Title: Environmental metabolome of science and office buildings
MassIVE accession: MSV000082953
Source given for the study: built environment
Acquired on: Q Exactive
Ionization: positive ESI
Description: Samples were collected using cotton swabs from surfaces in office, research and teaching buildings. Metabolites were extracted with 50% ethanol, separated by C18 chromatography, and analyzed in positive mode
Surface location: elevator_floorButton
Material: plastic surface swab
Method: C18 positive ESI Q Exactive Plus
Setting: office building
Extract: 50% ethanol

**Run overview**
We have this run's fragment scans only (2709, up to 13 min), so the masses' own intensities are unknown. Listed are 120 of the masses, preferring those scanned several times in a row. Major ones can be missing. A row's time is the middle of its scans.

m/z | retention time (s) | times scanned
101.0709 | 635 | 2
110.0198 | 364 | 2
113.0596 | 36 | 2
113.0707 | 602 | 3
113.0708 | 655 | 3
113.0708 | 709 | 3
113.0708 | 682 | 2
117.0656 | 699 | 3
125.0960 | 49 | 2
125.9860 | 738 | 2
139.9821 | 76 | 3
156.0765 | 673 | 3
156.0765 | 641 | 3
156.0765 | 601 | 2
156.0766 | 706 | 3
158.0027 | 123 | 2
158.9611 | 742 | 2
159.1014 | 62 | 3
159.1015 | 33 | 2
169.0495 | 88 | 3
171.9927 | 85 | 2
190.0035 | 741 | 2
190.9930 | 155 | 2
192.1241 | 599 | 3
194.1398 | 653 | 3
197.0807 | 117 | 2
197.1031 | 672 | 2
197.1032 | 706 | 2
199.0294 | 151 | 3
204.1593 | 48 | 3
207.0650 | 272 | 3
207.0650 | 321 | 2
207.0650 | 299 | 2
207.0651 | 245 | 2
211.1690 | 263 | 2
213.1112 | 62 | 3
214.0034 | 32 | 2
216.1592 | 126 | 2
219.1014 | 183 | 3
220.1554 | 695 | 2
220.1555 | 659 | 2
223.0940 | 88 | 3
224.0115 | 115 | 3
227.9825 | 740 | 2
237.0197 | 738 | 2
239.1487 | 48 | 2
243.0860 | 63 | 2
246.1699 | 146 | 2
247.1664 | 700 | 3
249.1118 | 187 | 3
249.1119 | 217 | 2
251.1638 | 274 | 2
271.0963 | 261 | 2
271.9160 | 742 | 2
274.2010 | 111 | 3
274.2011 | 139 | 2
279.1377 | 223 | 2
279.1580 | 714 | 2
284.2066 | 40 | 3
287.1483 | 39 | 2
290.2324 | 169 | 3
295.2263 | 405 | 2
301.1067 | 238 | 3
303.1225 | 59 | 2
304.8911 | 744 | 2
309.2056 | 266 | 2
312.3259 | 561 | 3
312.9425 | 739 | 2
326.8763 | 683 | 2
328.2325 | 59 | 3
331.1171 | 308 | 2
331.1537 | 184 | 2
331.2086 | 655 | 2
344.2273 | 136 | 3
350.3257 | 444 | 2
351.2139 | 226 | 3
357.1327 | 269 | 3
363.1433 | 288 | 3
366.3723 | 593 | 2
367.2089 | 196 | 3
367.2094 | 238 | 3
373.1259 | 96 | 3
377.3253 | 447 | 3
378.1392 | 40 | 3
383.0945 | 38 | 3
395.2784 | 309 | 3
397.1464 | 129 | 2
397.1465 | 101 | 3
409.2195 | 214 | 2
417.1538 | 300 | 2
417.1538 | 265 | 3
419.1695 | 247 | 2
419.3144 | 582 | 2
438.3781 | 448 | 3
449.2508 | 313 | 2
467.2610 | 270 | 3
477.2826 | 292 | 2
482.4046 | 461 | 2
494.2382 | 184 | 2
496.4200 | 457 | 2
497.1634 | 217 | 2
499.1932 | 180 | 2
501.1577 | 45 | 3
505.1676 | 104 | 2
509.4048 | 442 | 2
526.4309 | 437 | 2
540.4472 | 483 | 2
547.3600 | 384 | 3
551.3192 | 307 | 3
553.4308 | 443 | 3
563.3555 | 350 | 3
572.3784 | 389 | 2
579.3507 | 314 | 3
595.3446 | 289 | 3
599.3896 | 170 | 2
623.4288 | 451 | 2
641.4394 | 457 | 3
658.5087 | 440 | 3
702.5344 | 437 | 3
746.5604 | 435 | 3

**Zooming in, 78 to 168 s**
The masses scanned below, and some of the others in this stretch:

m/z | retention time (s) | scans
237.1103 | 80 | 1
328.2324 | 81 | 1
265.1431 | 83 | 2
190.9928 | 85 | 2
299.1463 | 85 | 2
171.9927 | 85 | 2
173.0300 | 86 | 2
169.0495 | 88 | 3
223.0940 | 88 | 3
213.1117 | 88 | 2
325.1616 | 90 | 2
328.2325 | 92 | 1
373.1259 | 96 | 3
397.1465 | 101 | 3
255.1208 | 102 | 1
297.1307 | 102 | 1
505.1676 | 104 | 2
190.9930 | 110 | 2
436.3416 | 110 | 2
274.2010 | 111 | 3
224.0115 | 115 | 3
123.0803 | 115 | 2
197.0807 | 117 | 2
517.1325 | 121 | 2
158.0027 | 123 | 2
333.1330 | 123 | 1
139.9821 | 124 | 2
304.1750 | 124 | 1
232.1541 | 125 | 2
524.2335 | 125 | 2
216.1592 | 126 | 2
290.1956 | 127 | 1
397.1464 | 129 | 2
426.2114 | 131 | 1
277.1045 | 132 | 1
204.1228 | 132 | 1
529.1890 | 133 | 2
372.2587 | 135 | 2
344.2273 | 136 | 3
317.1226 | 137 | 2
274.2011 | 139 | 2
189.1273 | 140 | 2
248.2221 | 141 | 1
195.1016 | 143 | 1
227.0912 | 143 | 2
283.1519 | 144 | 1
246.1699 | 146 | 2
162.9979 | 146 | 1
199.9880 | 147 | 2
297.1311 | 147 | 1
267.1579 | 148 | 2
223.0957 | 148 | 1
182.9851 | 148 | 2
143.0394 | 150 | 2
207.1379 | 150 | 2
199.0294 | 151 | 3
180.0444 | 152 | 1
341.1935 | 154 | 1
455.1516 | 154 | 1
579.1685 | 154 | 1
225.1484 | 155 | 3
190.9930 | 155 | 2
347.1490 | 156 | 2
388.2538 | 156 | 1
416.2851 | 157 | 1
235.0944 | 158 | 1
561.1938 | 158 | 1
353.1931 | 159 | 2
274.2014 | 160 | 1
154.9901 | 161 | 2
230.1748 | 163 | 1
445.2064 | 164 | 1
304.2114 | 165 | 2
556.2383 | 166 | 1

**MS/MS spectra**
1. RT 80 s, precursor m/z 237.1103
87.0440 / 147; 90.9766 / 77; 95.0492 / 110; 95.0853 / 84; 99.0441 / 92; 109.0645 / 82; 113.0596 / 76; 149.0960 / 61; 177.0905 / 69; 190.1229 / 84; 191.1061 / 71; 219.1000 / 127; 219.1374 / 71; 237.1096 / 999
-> Losses from the precursor: H2O to 219.1000. By mass alone: 149.0960 C10H13O+, 113.0596 C6H9O2+, 109.0645 C7H9O+, 99.0441 C5H7O2+, 95.0853 C7H11+, 95.0492 C6H7O+, 87.0440 C4H7O2+. No confident formula. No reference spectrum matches.

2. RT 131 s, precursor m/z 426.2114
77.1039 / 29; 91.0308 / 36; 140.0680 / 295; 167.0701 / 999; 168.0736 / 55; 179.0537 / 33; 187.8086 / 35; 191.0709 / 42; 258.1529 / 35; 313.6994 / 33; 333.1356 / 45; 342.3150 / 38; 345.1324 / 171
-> Tentative composition C21H32NO8+. This scan alone may not settle the call.
Peaks: 345.1324 C19H21O6+ | 191.0709 C11H11O3+ | 167.0701 C9H11O3+

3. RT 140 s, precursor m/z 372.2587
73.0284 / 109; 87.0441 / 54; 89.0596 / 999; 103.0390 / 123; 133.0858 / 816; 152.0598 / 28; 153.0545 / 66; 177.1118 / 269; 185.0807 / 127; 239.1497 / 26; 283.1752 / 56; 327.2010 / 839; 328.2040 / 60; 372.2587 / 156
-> Ion C16H38NO8+, likely [M+NH4]+ of C16H34O8; structure open. Likely class: Organooxygen compounds.
Peaks: 372.2587 precursor | 327.2010 C14H31O8+ | 283.1752 C12H27O7+ | 185.0807 C9H13O4+ | 177.1118 C8H17O4+ | 153.0545 C8H9O3+ | 133.0858 C6H13O3+ | 103.0390 C4H7O3+ | 89.0596 C4H9O2+ | 87.0441 C4H7O2+ | 73.0284 C3H5O2+

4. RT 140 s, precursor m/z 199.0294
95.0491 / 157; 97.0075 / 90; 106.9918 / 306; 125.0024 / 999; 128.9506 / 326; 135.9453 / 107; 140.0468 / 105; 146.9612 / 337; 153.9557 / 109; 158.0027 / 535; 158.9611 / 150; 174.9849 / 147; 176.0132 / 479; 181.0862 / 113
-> No confident formula. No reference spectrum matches.

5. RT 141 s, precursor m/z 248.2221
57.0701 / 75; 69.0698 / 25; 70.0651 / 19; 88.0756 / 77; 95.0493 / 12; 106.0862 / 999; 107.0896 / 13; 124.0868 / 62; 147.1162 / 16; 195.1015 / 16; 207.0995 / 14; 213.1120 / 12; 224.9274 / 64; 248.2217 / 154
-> Ion C13H30NO3+, likely [M+H]+ of C13H29NO3; structure open.
Peaks: 248.2217 precursor | 106.0862 C4H12NO2+ | 88.0756 C4H10NO+ | 57.0701 C4H9+

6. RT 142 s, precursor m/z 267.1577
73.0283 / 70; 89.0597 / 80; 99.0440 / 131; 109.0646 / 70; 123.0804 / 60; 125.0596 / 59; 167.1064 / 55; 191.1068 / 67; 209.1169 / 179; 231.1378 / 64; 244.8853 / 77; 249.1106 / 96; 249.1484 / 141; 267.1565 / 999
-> By mass alone: 125.0596 C7H9O2+, 123.0804 C8H11O+, 109.0646 C7H9O+, 99.0440 C5H7O2+, 89.0597 C4H9O2+, 73.0283 C3H5O2+. Possible markers: 89.0597 (polyethylene glycol unit). No confident formula. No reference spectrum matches.

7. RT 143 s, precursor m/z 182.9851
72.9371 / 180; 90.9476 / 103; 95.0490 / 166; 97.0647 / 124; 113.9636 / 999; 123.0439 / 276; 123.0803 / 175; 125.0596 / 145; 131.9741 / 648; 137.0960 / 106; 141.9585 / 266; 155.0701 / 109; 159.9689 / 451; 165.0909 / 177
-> Reads as iron adduct ion (FeC5H7N2O2+).

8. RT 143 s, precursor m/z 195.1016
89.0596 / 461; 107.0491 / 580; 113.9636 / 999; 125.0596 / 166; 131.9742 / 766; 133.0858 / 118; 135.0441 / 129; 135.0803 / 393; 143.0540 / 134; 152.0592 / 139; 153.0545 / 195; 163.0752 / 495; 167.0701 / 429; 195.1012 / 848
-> Ion C11H15O3+, likely [M+H]+ of C11H14O3; structure open.
Peaks: 195.1012 precursor | 167.0701 C9H11O3+ | 163.0752 C10H11O2+ | 153.0545 C8H9O3+ | 135.0803 C9H11O+ | 135.0441 C8H7O2+ | 125.0596 C7H9O2+ | 107.0491 C7H7O+

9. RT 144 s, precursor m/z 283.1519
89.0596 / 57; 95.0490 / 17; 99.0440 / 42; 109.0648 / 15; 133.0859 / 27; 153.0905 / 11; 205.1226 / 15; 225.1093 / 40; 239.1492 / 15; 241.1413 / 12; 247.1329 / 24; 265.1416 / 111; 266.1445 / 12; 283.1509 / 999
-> Losses from the precursor: H2O to 265.1416, C2H2O to 241.1413. By mass alone: 133.0859 C6H13O3+, 99.0440 C5H7O2+, 95.0490 C6H7O+, 89.0596 C4H9O2+. Possible markers: 133.0859 (polyethylene glycol unit), 89.0596 (polyethylene glycol unit). Ranked ion formulas (unconfirmed): C13H24NaO5+, score 0.33. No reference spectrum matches.

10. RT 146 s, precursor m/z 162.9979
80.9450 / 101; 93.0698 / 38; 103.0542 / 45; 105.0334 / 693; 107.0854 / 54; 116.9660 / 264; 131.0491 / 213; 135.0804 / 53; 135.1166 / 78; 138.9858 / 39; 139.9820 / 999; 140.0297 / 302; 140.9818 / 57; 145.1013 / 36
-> Reads as inorganic or metal-containing ion. This scan alone may not settle the call.

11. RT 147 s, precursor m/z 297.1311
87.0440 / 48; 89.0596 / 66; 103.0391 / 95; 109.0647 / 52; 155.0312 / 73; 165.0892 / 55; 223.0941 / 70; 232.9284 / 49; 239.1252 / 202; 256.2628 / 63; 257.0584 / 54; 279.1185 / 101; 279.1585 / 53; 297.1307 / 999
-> Tentative composition C13H22NaO6+. This ion alone may not settle the call.
Peaks: 297.1307 precursor | 239.1252 C11H20NaO4+ | 223.0941 C10H16NaO4+ | 165.0892 C8H14NaO2+ | 155.0312 C5H8NaO4+ | 109.0647 C7H9O+ | 103.0391 C4H7O3+ | 89.0596 C4H9O2+ | 87.0440 C4H7O2+

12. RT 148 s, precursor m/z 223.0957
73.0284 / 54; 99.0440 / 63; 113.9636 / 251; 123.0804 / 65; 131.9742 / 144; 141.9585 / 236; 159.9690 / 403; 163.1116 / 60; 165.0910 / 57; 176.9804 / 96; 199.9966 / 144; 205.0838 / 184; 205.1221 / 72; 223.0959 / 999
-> Tentative composition C12H15O4+. This ion alone may not settle the call.

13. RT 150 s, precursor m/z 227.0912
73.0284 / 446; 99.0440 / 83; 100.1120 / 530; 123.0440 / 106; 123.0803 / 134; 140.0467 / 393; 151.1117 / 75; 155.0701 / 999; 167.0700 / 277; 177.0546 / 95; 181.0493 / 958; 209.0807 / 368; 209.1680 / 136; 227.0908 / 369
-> Tentatively COc1cc(C(=O)CCO)cc(OC)c1O or a related isomer (C11H14O5, [M+H]+).
Peaks: 227.0908 precursor | 209.0807 C11H13O4+ | 181.0493 C9H9O4+ | 177.0546 C10H9O3+ | 167.0700 C9H11O3+ | 155.0701 C8H11O3+ | 140.0467 C7H8O3+• | 123.0803 C8H11O+ | 123.0440 C7H7O2+ | 99.0440 C5H7O2+ | 73.0284 C3H5O2+
Possible structures for C11H14O5 [M+H]+ (probability): 0.39 COc1cc(C(=O)CCO)cc(OC)c1O | 0.04 3-hydroxy-1-(3-hydroxy-4,5-dimethoxyphenyl)propan-1-one, COc1cc(C(=O)CCO)cc(O)c1OC | 0.57 something else

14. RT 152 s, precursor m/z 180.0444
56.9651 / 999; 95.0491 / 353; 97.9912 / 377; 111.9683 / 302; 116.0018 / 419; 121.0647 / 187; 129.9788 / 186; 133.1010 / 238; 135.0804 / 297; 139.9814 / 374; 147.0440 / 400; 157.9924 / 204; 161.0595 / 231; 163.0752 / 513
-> No confident formula. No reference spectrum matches.

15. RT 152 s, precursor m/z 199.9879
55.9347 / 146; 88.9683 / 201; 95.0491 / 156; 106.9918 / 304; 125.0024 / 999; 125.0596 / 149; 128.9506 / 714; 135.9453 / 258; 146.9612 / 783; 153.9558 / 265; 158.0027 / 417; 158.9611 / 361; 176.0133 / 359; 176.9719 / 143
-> Reads as iron adduct ion (FeC5H8N2O3+).

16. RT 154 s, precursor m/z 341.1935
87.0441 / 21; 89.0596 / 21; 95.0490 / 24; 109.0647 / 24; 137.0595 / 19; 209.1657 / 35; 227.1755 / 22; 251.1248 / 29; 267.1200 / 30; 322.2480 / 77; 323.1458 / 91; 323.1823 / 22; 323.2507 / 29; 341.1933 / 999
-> Losses from the precursor: H2O to 323.1823. By mass alone: 109.0647 C7H9O+, 95.0490 C6H7O+, 89.0596 C4H9O2+, 87.0441 C4H7O2+. Possible markers: 89.0596 (polyethylene glycol unit). No confident formula. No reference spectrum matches.

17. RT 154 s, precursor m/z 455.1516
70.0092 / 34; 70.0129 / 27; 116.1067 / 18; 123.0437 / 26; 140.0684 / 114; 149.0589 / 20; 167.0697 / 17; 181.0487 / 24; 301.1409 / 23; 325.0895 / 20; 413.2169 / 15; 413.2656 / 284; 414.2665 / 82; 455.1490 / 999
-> By mass alone: 123.0437 C7H7O2+, 116.1067 C6H14NO+. No confident formula. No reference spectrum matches.

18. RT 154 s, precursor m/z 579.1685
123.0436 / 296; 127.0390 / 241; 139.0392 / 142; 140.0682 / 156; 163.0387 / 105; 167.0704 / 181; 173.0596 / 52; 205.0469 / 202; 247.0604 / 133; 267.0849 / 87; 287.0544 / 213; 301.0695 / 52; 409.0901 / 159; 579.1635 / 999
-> By mass alone: 167.0704 C9H11O3+, 139.0392 C7H7O3+, 127.0390 C6H7O3+, 123.0436 C7H7O2+. No confident formula. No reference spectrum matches.

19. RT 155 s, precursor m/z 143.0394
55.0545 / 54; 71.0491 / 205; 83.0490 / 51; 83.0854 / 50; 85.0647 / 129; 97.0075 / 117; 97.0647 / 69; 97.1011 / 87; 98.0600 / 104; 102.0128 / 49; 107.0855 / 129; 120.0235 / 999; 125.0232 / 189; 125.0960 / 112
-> By mass alone: 98.0600 C5H8NO+, 97.0647 C6H9O+, 83.0490 C5H7O+, 71.0491 C4H7O+. No confident formula. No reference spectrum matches.

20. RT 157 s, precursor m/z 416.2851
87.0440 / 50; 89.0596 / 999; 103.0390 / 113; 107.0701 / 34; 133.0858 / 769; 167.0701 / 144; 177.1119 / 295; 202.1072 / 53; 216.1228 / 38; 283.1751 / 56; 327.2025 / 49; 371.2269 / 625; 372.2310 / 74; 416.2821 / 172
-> Ion C18H42NO9+, likely [M+NH4]+ of C18H38O9; structure open. Likely class: Organooxygen compounds.
Peaks: 416.2821 precursor | 371.2269 C16H35O9+ | 283.1751 C12H27O7+ | 202.1072 C9H16NO4+ | 177.1119 C8H17O4+ | 167.0701 C9H11O3+ | 133.0858 C6H13O3+ | 103.0390 C4H7O3+ | 89.0596 C4H9O2+ | 87.0440 C4H7O2+
Possible structures for C18H38O9 [M+NH4]+ (probability): 0.41 3,6,9,12,15,18,21,24-octaoxahexacosan-1-ol, CCOCCOCCOCCOCCOCCOCCOCCOCCO | 0.59 something else

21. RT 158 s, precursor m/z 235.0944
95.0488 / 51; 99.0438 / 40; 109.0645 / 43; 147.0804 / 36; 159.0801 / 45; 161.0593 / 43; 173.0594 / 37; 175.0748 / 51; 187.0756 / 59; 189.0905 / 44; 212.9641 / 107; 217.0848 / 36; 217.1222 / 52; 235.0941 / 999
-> The ion is C11H16NaO4+. This ion alone may not settle the call.
Peaks: 235.0941 precursor | 175.0748 C11H11O2+ | 161.0593 C10H9O2+ | 159.0801 C11H11O+ | 147.0804 C10H11O+ | 109.0645 C7H9O+ | 99.0438 C5H7O2+ | 95.0488 C6H7O+

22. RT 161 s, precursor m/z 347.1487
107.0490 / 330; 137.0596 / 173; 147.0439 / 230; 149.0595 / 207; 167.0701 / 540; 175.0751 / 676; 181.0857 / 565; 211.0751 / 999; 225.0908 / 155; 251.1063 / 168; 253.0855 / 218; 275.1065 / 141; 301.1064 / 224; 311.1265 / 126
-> The ion is C19H23O6+.
Peaks: 311.1265 C19H19O4+ | 301.1064 C17H17O5+ | 275.1065 C19H15O2+ | 253.0855 C16H13O3+ | 251.1063 C17H15O2+ | 225.0908 C15H13O2+ | 211.0751 C14H11O2+ | 181.0857 C10H13O3+ | 175.0751 C11H11O2+ | 167.0701 C9H11O3+ | 149.0595 C9H9O2+ | 147.0439 C9H7O2+ | 137.0596 C8H9O2+ | 107.0490 C7H7O+

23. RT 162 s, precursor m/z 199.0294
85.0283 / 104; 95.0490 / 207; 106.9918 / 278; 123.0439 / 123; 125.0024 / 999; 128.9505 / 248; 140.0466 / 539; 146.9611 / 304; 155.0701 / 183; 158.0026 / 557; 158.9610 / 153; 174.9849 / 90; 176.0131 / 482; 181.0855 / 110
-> By mass alone: 123.0439 C7H7O2+. No confident formula. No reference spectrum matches.

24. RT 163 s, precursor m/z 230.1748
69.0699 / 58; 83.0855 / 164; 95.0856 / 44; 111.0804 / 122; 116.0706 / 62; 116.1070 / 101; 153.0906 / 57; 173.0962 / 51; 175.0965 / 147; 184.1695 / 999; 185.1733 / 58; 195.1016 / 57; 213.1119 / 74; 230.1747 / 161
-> Ion C12H24NO3+, likely [M+H]+ of C12H23NO3; structure open.
Peaks: 230.1747 precursor | 184.1695 C11H22NO+ | 153.0906 C9H13O2+ | 116.1070 C6H14NO+ | 116.0706 C5H10NO2+ | 111.0804 C7H11O+ | 95.0856 C7H11+ | 83.0855 C6H11+ | 69.0699 C5H9+

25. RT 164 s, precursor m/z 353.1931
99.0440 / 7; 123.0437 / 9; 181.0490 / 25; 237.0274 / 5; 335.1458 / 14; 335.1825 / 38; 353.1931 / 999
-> Tentative composition C17H30NaO6+.
Peaks: 353.1931 precursor | 335.1825 C17H28NaO5+ | 181.0490 C9H9O4+ | 123.0437 C7H7O2+ | 99.0440 C5H7O2+

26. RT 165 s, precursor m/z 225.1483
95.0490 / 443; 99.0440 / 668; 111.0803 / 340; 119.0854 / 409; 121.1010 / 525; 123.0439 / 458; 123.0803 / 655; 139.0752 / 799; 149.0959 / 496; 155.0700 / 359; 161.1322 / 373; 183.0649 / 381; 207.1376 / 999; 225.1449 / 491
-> The ion is C13H21O3+.
Peaks: 207.1376 C13H19O2+ | 161.1322 C12H17+ | 155.0700 C8H11O3+ | 149.0959 C10H13O+ | 139.0752 C8H11O2+ | 123.0803 C8H11O+ | 123.0439 C7H7O2+ | 121.1010 C9H13+ | 119.0854 C9H11+ | 111.0803 C7H11O+ | 99.0440 C5H7O2+ | 95.0490 C6H7O+

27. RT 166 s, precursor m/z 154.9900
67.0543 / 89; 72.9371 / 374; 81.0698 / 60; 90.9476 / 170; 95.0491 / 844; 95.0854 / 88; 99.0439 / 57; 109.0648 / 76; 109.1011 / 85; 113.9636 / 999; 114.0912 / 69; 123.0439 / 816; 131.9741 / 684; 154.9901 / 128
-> Reads as iron adduct ion (FeC4H7N2O+). This scan alone may not settle the call.

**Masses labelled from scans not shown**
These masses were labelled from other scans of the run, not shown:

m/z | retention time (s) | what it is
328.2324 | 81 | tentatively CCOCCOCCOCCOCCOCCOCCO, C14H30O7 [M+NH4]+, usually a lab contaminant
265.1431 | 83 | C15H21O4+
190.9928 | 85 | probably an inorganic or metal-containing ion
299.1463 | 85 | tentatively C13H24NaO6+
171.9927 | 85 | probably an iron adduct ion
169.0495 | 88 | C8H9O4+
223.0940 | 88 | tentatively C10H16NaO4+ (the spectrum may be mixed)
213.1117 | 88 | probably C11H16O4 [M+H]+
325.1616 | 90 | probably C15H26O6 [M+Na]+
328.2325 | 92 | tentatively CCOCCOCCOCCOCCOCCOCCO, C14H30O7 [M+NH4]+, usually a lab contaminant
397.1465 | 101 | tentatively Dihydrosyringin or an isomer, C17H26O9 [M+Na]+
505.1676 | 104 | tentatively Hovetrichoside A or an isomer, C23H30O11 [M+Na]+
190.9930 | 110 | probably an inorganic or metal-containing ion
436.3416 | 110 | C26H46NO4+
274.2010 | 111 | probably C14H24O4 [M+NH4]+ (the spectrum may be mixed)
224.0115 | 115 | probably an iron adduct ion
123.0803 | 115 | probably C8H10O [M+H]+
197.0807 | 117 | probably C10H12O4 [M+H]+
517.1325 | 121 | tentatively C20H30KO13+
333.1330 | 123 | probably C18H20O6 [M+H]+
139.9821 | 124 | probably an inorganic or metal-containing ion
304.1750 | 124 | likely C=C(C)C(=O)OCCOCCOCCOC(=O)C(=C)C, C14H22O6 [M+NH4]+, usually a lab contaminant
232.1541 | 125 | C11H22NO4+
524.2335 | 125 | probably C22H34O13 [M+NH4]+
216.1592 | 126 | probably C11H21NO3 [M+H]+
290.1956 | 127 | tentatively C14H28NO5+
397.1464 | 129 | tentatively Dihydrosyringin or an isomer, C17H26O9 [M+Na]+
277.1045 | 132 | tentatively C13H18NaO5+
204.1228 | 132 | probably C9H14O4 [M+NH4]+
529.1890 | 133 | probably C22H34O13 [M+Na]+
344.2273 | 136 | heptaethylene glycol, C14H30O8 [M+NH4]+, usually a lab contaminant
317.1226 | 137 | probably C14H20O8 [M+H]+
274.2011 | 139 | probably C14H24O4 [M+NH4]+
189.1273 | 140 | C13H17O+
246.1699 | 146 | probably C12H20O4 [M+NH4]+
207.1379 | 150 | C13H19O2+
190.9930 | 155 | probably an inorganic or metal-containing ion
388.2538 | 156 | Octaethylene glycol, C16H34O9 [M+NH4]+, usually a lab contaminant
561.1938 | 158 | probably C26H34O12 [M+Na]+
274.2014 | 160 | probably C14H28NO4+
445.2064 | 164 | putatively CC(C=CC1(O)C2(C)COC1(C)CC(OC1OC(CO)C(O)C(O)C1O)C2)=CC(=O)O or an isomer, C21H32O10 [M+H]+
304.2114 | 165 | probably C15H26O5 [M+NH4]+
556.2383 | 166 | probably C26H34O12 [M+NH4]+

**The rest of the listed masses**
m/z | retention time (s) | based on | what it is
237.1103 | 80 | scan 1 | unlabelled
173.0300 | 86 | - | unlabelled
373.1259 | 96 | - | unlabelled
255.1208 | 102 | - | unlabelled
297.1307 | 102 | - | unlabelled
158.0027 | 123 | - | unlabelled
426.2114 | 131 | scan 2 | tentatively C21H32NO8+
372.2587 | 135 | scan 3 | probably C16H34O8 [M+NH4]+, in a PEG-type series, so probably a contaminant
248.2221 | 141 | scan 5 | probably C13H29NO3 [M+H]+
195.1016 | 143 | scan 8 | probably C11H14O3 [M+H]+
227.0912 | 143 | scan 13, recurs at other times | tentatively COc1cc(C(=O)CCO)cc(OC)c1O or an isomer, C11H14O5 [M+H]+ (perhaps background, or a peak's tail)
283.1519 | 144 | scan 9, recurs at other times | unlabelled (perhaps background, or a peak's tail)
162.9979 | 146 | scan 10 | probably an inorganic or metal-containing ion
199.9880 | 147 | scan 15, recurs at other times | probably an iron adduct ion (perhaps background, or a peak's tail)
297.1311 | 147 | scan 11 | tentatively C13H22NaO6+
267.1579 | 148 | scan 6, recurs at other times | unlabelled (perhaps background, or a peak's tail)
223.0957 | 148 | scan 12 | tentatively C12H15O4+
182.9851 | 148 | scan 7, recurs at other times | probably an iron adduct ion (perhaps background, or a peak's tail)
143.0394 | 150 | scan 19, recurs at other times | unlabelled (perhaps background, or a peak's tail)
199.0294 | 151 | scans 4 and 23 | unlabelled
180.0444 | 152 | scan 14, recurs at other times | unlabelled (perhaps background, or a peak's tail)
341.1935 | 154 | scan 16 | unlabelled
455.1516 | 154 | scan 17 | unlabelled
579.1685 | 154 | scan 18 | unlabelled
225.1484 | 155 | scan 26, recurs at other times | C13H21O3+ (perhaps background, or a peak's tail)
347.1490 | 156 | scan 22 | C19H23O6+
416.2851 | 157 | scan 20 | probably C18H38O9 [M+NH4]+, in a PEG-type series, so probably a contaminant
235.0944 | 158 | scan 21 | probably C11H16NaO4+
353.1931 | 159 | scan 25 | tentatively C17H30NaO6+
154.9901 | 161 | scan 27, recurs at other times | probably an iron adduct ion (perhaps background, or a peak's tail)
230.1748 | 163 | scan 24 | probably C12H23NO3 [M+H]+